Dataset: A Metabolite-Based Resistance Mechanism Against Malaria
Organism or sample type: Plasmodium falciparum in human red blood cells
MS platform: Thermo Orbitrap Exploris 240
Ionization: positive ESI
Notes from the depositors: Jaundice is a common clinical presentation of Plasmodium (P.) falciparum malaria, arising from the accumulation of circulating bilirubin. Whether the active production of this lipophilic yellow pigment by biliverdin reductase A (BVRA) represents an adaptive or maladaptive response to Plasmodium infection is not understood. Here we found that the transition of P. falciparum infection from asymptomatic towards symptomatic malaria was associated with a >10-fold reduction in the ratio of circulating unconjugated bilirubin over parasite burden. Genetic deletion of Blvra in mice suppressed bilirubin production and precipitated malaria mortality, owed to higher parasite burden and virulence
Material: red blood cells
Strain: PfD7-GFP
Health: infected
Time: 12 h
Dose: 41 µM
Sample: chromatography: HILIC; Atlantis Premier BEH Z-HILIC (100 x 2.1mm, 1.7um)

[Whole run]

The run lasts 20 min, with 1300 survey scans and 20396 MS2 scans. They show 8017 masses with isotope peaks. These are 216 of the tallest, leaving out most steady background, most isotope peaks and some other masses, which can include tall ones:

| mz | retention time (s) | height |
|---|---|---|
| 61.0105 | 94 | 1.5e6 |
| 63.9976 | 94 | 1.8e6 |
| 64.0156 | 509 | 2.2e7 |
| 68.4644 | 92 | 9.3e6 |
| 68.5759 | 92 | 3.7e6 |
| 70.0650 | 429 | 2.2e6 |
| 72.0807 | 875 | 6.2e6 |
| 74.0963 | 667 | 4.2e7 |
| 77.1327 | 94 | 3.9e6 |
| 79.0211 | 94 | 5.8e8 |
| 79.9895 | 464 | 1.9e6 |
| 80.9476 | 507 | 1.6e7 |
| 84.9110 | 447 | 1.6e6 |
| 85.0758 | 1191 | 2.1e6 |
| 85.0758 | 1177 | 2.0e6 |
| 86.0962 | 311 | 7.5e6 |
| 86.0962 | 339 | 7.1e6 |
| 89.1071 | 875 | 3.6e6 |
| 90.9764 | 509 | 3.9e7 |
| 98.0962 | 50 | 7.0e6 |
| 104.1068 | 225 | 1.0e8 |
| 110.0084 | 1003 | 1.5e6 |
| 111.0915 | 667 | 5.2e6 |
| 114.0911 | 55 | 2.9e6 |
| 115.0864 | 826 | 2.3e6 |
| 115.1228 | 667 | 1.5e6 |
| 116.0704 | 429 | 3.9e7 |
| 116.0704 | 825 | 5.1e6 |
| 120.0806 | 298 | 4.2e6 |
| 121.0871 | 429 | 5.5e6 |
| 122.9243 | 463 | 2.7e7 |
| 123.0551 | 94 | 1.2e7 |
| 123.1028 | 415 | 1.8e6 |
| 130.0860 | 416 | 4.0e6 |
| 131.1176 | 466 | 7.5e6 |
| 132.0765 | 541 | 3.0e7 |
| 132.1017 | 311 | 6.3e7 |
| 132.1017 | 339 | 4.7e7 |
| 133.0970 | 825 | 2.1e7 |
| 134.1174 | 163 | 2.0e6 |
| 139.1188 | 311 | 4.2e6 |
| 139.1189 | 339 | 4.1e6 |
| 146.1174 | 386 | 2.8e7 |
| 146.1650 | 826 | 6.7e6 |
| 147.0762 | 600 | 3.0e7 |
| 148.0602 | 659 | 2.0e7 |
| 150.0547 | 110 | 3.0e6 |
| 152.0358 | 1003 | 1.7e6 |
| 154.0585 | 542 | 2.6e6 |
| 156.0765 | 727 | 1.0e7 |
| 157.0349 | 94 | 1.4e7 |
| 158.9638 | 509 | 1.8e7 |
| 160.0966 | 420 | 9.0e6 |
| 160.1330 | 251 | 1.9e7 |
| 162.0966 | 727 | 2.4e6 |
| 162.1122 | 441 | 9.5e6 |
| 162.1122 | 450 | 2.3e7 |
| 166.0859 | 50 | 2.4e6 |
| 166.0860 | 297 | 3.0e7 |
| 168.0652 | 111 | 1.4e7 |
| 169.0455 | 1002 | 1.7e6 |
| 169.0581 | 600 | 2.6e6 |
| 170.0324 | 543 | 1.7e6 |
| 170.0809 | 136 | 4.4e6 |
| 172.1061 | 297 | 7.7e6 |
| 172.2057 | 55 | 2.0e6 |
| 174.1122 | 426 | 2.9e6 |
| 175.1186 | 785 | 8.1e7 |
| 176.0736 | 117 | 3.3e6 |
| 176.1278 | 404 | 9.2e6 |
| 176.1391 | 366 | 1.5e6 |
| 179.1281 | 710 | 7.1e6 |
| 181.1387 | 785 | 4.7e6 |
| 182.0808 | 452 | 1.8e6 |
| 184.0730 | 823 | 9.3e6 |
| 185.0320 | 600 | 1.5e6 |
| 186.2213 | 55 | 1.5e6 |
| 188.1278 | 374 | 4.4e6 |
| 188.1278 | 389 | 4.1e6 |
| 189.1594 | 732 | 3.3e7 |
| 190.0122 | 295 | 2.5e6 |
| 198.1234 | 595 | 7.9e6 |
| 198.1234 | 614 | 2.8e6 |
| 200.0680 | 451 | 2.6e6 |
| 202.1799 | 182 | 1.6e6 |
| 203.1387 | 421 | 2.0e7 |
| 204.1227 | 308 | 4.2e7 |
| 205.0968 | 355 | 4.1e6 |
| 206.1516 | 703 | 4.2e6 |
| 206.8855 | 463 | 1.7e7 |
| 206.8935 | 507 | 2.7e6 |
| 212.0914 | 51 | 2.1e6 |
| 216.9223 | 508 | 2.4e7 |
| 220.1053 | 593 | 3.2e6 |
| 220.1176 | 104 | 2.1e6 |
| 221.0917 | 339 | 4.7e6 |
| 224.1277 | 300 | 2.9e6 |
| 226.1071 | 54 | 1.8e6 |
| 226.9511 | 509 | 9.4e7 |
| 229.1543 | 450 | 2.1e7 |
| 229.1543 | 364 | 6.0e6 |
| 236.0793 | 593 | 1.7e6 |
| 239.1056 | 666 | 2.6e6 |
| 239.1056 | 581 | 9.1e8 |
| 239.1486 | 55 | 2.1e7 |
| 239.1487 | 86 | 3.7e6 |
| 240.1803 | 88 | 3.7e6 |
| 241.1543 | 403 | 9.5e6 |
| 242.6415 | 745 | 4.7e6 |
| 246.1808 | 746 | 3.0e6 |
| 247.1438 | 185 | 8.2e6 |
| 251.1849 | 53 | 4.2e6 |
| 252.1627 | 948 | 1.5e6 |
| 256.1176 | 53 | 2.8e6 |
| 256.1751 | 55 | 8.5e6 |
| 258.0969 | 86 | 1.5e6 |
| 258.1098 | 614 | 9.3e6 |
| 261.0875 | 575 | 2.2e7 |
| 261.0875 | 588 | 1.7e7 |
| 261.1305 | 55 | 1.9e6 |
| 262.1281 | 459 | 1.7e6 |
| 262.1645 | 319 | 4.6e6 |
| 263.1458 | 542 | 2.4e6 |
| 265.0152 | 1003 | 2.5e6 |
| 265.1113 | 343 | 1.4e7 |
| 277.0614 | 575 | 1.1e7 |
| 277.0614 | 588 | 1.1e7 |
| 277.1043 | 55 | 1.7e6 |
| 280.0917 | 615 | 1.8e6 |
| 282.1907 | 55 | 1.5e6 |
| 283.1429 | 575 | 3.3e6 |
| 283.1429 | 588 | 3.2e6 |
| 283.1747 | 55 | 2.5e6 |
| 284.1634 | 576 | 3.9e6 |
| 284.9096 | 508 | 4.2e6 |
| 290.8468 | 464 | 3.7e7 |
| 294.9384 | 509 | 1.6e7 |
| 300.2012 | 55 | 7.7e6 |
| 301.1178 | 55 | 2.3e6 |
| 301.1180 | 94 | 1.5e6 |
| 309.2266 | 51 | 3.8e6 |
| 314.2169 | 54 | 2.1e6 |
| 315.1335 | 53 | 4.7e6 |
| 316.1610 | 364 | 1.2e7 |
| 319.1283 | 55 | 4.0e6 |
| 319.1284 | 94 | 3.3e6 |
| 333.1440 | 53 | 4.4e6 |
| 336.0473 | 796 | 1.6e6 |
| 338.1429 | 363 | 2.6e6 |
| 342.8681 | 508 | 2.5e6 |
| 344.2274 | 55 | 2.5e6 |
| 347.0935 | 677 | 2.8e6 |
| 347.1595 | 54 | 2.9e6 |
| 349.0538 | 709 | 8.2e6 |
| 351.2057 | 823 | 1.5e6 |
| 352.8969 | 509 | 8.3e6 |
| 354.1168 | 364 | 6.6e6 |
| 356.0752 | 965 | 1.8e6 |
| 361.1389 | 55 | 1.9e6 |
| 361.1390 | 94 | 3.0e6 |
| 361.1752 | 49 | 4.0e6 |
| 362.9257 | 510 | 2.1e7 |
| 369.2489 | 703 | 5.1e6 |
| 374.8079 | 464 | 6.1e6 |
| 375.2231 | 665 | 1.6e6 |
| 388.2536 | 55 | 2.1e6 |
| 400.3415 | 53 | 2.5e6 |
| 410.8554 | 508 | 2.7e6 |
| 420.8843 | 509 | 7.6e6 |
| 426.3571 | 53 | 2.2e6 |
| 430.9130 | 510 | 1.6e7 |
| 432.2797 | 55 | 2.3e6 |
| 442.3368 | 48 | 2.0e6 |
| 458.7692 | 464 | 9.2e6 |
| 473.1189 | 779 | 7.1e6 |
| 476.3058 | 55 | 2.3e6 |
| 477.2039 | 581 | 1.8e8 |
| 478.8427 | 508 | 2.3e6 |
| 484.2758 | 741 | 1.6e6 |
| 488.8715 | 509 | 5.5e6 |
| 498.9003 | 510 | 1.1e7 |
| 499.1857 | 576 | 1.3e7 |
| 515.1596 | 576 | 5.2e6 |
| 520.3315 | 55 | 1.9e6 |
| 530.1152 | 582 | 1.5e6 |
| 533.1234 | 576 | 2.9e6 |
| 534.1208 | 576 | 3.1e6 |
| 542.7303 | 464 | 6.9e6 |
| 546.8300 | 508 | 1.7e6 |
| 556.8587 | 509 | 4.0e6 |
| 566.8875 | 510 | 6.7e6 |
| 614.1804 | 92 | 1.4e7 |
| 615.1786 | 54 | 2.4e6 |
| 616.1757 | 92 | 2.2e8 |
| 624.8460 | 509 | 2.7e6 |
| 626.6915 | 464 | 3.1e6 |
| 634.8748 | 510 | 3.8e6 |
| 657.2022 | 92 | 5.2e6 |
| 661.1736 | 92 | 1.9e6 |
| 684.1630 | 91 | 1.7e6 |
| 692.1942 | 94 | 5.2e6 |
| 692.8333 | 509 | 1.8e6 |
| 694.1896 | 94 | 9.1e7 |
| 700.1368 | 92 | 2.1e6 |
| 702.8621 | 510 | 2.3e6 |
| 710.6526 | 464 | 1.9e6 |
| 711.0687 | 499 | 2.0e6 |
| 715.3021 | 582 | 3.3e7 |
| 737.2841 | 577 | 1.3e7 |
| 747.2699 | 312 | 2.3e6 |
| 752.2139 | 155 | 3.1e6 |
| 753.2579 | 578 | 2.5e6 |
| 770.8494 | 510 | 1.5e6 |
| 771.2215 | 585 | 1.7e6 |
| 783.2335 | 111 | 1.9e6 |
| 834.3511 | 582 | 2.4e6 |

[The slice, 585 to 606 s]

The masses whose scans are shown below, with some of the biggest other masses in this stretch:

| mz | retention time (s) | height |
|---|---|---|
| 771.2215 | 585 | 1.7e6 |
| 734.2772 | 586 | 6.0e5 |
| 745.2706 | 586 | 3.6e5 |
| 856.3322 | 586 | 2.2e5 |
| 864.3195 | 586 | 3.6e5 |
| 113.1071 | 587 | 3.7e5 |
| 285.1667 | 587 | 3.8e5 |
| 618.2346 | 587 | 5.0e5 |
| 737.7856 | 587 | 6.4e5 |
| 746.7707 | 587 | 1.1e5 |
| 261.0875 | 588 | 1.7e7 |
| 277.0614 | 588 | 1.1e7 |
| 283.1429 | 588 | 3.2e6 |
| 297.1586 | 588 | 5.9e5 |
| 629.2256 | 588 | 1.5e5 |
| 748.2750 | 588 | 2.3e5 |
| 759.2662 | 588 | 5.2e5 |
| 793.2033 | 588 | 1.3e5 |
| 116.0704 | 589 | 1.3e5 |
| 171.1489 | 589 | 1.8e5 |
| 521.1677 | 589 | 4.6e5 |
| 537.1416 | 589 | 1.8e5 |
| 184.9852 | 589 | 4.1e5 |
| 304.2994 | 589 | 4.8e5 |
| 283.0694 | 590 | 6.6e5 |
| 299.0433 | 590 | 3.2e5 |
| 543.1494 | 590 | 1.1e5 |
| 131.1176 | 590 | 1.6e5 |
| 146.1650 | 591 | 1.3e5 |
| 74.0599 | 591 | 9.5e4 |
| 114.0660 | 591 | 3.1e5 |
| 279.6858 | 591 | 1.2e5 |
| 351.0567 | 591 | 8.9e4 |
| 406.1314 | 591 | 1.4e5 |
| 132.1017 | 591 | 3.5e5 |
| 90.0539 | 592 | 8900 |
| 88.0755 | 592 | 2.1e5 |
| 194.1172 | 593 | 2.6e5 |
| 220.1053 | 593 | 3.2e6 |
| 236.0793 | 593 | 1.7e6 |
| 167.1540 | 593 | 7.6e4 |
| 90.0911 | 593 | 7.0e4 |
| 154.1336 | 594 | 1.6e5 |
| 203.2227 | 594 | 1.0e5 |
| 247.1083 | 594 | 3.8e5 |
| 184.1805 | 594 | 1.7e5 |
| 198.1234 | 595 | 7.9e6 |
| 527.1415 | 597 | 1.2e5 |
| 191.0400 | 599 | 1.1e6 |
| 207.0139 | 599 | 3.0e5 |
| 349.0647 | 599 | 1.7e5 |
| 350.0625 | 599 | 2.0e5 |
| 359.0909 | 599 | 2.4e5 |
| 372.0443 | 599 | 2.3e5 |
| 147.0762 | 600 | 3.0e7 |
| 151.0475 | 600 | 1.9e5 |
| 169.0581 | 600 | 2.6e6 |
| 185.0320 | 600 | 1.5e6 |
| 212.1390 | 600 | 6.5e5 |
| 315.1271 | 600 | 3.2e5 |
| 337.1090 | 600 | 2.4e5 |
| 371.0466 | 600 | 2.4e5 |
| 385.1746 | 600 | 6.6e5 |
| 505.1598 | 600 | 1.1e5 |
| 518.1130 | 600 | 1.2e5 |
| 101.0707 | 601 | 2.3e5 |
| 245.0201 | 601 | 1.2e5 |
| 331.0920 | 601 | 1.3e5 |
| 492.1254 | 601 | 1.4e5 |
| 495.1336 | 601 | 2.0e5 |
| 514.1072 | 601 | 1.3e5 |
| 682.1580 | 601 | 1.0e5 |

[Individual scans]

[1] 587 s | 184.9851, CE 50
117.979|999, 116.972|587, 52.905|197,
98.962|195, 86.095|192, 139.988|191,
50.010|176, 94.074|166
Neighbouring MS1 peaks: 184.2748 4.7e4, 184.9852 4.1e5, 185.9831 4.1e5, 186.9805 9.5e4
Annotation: Likely inorganic or metal-containing ion.

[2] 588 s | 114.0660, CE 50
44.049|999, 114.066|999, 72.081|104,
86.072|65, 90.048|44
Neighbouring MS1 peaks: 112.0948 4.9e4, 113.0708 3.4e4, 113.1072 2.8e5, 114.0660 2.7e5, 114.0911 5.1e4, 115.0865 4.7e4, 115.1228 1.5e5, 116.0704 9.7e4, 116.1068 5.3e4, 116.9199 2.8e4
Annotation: Likely Creatinine, CN1CC(=O)NC1=N (C4H7N3O, [M+H]+).
Ranked candidates for C4H7N3O [M+H]+:
  Creatinine, CN1CC(=O)NC1=N 0.86
  none of these 0.14

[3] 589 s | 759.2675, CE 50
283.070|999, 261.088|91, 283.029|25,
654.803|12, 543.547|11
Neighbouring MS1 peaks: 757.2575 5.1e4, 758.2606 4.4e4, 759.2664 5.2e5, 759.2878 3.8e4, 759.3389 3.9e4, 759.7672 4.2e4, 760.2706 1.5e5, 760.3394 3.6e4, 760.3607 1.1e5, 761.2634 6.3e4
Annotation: No confident formula. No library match.

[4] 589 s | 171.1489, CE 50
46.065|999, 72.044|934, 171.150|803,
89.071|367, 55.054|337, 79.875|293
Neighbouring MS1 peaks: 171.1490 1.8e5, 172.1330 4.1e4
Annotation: C9H19N2O+; most likely C9H18N2O as [M+H]+. No structure assigned.
Ranked candidates for C9H18N2O [M+H]+:
  3-Cyclohexyl-1,1-dimethylurea, CN(C)C(=O)NC1CCCCC1 0.31
  none of these 0.69

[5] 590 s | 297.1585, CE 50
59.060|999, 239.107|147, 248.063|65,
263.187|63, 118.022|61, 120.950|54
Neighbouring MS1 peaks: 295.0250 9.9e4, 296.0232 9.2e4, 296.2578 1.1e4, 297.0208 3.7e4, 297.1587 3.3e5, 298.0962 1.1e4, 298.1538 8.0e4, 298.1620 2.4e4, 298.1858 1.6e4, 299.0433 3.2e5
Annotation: Tentative composition C18H21N2O2+. This scan alone may not settle the call.

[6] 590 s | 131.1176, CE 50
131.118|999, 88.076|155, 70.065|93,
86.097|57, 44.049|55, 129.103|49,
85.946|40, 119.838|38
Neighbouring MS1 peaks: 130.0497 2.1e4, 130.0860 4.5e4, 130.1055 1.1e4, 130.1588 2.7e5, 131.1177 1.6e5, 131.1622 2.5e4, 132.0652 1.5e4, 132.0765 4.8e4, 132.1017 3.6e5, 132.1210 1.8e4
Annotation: Fragments: 88.076 C4H10NO+, 86.097 C5H12N+, 70.065 C4H8N+. Composition C6H15N2O+; not identified further. Possibly formed in the source.

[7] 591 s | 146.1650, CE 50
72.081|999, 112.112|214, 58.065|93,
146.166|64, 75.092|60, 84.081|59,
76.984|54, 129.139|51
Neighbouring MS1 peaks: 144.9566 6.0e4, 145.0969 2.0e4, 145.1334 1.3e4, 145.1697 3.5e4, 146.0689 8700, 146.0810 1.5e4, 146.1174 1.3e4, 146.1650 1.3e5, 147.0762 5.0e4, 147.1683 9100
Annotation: [M+H]+, C7H19N3, NCCCCNCCCN, spermidine [level 2] Stereochemistry is not determined.

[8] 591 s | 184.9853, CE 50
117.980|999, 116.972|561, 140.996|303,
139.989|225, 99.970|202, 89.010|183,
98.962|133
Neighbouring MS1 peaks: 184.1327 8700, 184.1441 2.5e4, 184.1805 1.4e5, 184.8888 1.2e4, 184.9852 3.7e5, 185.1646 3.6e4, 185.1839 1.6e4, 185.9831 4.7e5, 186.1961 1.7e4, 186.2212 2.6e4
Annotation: Likely inorganic or metal-containing ion.

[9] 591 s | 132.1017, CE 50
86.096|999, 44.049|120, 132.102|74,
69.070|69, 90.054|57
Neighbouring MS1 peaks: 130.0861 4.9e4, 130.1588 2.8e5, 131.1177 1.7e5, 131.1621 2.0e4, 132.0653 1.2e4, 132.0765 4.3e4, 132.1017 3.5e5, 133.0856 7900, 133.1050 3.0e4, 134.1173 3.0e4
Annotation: Neutral losses: CH2O2 to 86.096. Likely Leucine, CC(C)CC(N)C(=O)O or a close isomer (C6H13NO2, [M+H]+).

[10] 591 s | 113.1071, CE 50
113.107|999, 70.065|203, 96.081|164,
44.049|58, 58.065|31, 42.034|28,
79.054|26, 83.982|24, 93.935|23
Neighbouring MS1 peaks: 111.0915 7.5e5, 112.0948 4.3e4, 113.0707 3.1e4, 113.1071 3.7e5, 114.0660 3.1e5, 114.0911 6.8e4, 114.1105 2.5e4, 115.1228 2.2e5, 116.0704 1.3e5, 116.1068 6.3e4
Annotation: Assigned product ions: 96.081 C6H10N+, 70.065 C4H8N+, 58.065 C3H8N+, 44.049 C2H6N+. Composition C6H13N2+; not identified further.

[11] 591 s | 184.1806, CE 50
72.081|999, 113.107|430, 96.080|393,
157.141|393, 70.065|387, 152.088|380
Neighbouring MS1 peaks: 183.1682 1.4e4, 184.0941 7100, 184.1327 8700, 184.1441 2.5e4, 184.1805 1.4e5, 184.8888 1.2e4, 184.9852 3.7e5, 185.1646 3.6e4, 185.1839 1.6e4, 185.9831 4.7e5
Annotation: Assigned ions: 113.107 C6H13N2+, 96.080 C6H10N+, 72.081 C4H10N+. Composition C10H22N3+; not identified further.

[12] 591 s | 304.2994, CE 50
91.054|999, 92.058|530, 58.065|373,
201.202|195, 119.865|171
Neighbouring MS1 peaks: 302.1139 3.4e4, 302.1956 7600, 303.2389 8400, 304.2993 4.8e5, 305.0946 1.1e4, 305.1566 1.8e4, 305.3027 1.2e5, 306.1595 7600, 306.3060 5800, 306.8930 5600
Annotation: Composition C21H38N+; not identified further. Class: Benzene and substituted derivatives.

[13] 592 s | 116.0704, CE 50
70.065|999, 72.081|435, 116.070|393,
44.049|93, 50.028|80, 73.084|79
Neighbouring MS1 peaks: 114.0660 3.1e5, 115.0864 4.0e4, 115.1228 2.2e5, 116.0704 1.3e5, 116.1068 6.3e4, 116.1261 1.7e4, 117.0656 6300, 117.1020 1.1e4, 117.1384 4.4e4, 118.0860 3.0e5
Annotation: Assigned ions: 72.081 C4H10N+, 70.065 C4H8N+. Proline, O=C(O)C1CCCN1; C5H9NO2, [M+H]+. No standard was run.
Ranked candidates for C5H9NO2 [M+H]+:
  Proline, O=C(O)C1CCCN1 0.94
  none of these 0.06

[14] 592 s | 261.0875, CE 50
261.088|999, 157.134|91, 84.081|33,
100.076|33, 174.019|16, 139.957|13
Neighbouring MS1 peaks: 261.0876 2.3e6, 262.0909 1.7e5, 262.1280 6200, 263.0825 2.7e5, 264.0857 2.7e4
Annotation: 4-(2-Hydroxyethyl)-1-piperazineethanesulfonic acid, O=S(=O)(O)CCN1CCN(CCO)CC1; C8H18N2O4S, [M+Na]+. No standard was run.
Ranked candidates for C8H18N2O4S [M+Na]+:
  4-(2-Hydroxyethyl)-1-piperazineethanesulfonic acid, O=S(=O)(O)CCN1CCN(CCO)CC1 0.92
  none of these 0.08

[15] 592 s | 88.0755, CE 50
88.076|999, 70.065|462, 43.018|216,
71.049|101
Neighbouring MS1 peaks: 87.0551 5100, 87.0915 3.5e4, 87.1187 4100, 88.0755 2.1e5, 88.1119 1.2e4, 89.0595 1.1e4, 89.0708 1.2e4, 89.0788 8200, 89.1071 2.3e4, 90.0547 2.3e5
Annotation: Composition C4H10NO+; not identified further. Possibly formed in the source.

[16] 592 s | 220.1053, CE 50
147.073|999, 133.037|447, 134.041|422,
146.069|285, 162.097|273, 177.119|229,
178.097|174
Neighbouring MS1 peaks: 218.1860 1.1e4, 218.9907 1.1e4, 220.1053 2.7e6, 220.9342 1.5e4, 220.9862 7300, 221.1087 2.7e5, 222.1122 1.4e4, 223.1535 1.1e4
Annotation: Tentative composition C9H15N3NaO2+. This scan alone may not settle the call. Much of the strong signal is not assigned to this ion.

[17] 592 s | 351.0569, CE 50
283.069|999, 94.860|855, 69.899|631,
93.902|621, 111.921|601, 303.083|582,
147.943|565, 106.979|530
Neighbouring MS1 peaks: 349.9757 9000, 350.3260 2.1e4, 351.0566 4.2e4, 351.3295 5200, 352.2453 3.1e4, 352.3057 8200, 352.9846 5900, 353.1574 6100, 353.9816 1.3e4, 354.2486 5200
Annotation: Likely inorganic or metal-containing ion.

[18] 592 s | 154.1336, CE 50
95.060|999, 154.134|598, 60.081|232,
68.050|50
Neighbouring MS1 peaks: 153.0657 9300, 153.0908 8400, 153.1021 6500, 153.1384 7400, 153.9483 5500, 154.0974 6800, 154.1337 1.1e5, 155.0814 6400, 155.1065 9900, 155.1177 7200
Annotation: Composition C8H16N3+; not identified further. Possibly formed in the source.

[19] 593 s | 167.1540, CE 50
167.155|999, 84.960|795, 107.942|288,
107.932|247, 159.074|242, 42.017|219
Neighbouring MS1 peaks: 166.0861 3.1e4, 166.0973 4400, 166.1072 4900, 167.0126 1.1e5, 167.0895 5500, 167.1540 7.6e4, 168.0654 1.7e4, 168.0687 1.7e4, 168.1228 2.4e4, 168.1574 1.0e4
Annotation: Tentative composition C10H19N2+. Much of the strong signal is not assigned to this ion. The spectrum may be mixed.

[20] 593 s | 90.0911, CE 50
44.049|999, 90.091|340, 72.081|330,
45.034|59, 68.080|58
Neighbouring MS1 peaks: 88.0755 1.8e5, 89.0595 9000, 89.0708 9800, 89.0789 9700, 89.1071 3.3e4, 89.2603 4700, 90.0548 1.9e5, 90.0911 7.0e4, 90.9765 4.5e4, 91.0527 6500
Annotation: Fragments: 72.081 C4H10N+, 44.049 C2H6N+. C4H12NO+; most likely C4H11NO as [M+H]+. No structure assigned.
Ranked candidates for C4H11NO [M+H]+:
  2-(ethylamino)ethanol, CCNCCO 0.20
  Dimethylethanolamine, CN(C)CCO 0.20
  none of these 0.60

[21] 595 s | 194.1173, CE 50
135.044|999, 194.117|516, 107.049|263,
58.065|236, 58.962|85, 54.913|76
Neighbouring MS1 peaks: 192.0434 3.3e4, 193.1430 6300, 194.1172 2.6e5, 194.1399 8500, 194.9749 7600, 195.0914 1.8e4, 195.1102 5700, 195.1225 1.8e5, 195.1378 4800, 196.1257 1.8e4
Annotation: Neutral losses: C3H9N to 135.044. No confident formula. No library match.

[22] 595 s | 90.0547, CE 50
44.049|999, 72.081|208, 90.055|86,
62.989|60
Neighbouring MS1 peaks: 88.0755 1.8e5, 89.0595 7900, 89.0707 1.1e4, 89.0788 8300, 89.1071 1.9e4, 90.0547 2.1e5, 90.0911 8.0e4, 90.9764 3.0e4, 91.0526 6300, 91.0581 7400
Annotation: Composition C3H8NO2+; not identified further.

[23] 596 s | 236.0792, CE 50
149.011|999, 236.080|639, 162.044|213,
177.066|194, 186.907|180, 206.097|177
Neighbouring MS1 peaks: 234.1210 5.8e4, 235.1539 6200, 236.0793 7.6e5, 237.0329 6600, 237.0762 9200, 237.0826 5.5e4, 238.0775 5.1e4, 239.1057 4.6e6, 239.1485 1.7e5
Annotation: Tentatively Hercynine, C[N+](C)(C)C(Cc1cnc[nH]1)C(=O)[O-] (C9H15N3O2, [M+K]+). Class: Carboxylic acids and derivatives. This ion alone may not settle the call.

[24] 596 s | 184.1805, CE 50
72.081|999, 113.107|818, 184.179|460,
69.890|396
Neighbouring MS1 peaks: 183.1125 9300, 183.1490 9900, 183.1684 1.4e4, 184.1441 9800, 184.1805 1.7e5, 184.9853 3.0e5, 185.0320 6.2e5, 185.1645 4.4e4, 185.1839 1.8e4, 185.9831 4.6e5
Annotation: C10H22N3+; most likely C10H21N3 as [M+H]+. No structure assigned.

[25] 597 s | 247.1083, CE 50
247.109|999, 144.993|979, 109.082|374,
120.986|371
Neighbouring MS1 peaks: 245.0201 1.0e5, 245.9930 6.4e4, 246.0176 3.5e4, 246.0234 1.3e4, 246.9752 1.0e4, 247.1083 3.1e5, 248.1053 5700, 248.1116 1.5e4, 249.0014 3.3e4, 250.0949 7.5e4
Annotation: Composition C8H20N2NaO3S+; not identified further. Class: Organic sulfonic acids and derivatives. This ion alone may not settle the call.

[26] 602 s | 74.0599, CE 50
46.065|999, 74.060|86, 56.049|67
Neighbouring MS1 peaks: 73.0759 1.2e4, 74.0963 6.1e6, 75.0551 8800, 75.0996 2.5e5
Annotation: Neutral losses: CO to 46.065. Tentatively Dimethylformamide, CN(C)C=O (C3H7NO, [M+H]+). The spectrum may be mixed.
Ranked candidates for C3H7NO [M+H]+:
  Dimethylformamide, CN(C)C=O 0.53
  N-Methylacetamide, CNC(C)=O 0.13
  Aminoacetone, CC(=O)CN 0.04
  Propanamide, CCC(N)=O 0.03
  none of these 0.27

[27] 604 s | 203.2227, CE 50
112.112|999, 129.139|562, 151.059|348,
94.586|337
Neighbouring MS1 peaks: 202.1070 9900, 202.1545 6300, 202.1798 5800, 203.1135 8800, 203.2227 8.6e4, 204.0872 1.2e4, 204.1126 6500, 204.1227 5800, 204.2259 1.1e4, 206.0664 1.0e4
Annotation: Composition C10H27N4+; not identified further. Much of the strong signal is not assigned to this ion.

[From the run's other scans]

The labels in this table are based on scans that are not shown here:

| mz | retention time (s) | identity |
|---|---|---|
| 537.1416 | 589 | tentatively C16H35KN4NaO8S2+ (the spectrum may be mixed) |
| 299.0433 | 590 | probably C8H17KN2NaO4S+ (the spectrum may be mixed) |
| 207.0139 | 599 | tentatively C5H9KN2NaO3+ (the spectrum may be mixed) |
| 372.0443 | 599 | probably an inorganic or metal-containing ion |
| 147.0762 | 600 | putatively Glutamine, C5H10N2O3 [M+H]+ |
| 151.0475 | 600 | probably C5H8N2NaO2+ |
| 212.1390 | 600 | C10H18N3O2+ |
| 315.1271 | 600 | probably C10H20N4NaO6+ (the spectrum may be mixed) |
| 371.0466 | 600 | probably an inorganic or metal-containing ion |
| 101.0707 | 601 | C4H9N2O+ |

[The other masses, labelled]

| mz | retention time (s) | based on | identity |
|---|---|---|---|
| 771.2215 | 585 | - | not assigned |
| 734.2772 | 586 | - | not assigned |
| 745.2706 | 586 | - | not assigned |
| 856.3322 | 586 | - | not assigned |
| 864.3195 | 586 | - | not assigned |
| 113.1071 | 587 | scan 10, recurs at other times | C6H13N2+ (perhaps background, or a peak's tail) |
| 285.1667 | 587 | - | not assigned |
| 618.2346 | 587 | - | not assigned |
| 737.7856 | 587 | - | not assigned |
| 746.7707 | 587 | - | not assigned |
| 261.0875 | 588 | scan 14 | 4-(2-Hydroxyethyl)-1-piperazineethanesulfonic acid, C8H18N2O4S [M+Na]+, usually a lab contaminant |
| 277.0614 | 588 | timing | probably [M+K]+ of the molecule that gives 261.0875 (C8H18N2O4S), usually a lab contaminant |
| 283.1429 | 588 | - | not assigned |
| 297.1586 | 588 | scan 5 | tentatively C18H21N2O2+ |
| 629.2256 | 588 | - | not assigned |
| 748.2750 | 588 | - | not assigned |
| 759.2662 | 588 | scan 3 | not assigned |
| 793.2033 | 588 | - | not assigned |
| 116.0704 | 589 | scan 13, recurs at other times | Proline, C5H9NO2 [M+H]+ (perhaps background, or a peak's tail) |
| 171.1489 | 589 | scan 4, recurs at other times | probably C9H18N2O [M+H]+ (perhaps background, or a peak's tail) |
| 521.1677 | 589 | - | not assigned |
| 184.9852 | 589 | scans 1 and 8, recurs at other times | probably an inorganic or metal-containing ion (perhaps background, or a peak's tail) |
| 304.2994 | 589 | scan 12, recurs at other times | C21H38N+ (perhaps background, or a peak's tail) |
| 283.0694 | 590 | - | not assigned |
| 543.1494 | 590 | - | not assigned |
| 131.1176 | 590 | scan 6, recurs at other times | C6H15N2O+ (perhaps background, or a peak's tail) |
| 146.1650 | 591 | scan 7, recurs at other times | putatively spermidine, C7H19N3 [M+H]+ (perhaps background, or a peak's tail) |
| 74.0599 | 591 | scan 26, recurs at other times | tentatively Dimethylformamide, C3H7NO [M+H]+ (the spectrum may be mixed), usually a lab contaminant (perhaps background, or a peak's tail) |
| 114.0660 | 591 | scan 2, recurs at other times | likely Creatinine, C4H7N3O [M+H]+ (perhaps background, or a peak's tail) |
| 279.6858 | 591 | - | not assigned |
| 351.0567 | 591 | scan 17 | probably an inorganic or metal-containing ion |
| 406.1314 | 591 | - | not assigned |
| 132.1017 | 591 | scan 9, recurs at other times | likely Leucine or an isomer, C6H13NO2 [M+H]+ (perhaps background, or a peak's tail) |
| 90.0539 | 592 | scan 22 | C3H8NO2+ |
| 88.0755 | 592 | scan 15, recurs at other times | C4H10NO+ (perhaps background, or a peak's tail) |
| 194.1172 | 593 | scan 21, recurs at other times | not assigned (perhaps background, or a peak's tail) |
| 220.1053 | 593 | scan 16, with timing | probably [M+Na]+ of the molecule that gives 236.0793 (tentatively Hercynine) |
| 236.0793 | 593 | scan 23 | tentatively Hercynine, C9H15N3O2 [M+K]+ |
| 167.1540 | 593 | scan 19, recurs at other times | tentatively C10H19N2+ (the spectrum may be mixed) (perhaps background, or a peak's tail) |
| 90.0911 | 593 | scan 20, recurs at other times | probably C4H11NO [M+H]+ (perhaps background, or a peak's tail) |
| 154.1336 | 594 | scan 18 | C8H16N3+ |
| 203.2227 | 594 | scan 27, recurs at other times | probably C10H27N4+ (the spectrum may be mixed) (perhaps background, or a peak's tail) |
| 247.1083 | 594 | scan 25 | probably C8H20N2NaO3S+ |
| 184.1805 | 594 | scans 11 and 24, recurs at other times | probably C10H21N3 [M+H]+ (perhaps background, or a peak's tail) |
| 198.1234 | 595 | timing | probably [M+H]+ of the molecule that gives 236.0793 (tentatively Hercynine) |
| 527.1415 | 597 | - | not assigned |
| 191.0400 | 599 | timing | probably [M+2Na-H]+ of the molecule that gives 147.0762 (putatively Glutamine) |
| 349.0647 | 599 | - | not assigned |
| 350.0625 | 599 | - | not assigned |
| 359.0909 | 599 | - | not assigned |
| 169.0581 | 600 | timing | probably [M+Na]+ of the molecule that gives 147.0762 (putatively Glutamine) |
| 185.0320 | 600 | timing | probably [M+K]+ of the molecule that gives 147.0762 (putatively Glutamine) |
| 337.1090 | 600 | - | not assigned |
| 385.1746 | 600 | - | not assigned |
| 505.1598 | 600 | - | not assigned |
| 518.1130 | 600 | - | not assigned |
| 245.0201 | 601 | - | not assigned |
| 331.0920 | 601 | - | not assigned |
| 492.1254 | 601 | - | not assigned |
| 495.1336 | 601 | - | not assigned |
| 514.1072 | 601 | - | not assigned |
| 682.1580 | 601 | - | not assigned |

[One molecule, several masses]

- At 588 s, 2 masses probably come from one molecule, 4-(2-Hydroxyethyl)-1-piperazineethanesulfonic acid (C8H18N2O4S), usually a lab contaminant: 261.0875 [M+Na]+ and 277.0614 [M+K]+.
- At 593 s, 3 masses probably come from one molecule, tentatively Hercynine (C9H15N3O2): 236.0793 [M+K]+, 198.1234 [M+H]+ and 220.1053 [M+Na]+.
- At 600 s, 4 masses probably come from one molecule, putatively Glutamine (C5H10N2O3): 147.0762 [M+H]+, 169.0581 [M+Na]+, 185.0320 [M+K]+ and 191.0400 [M+2Na-H]+.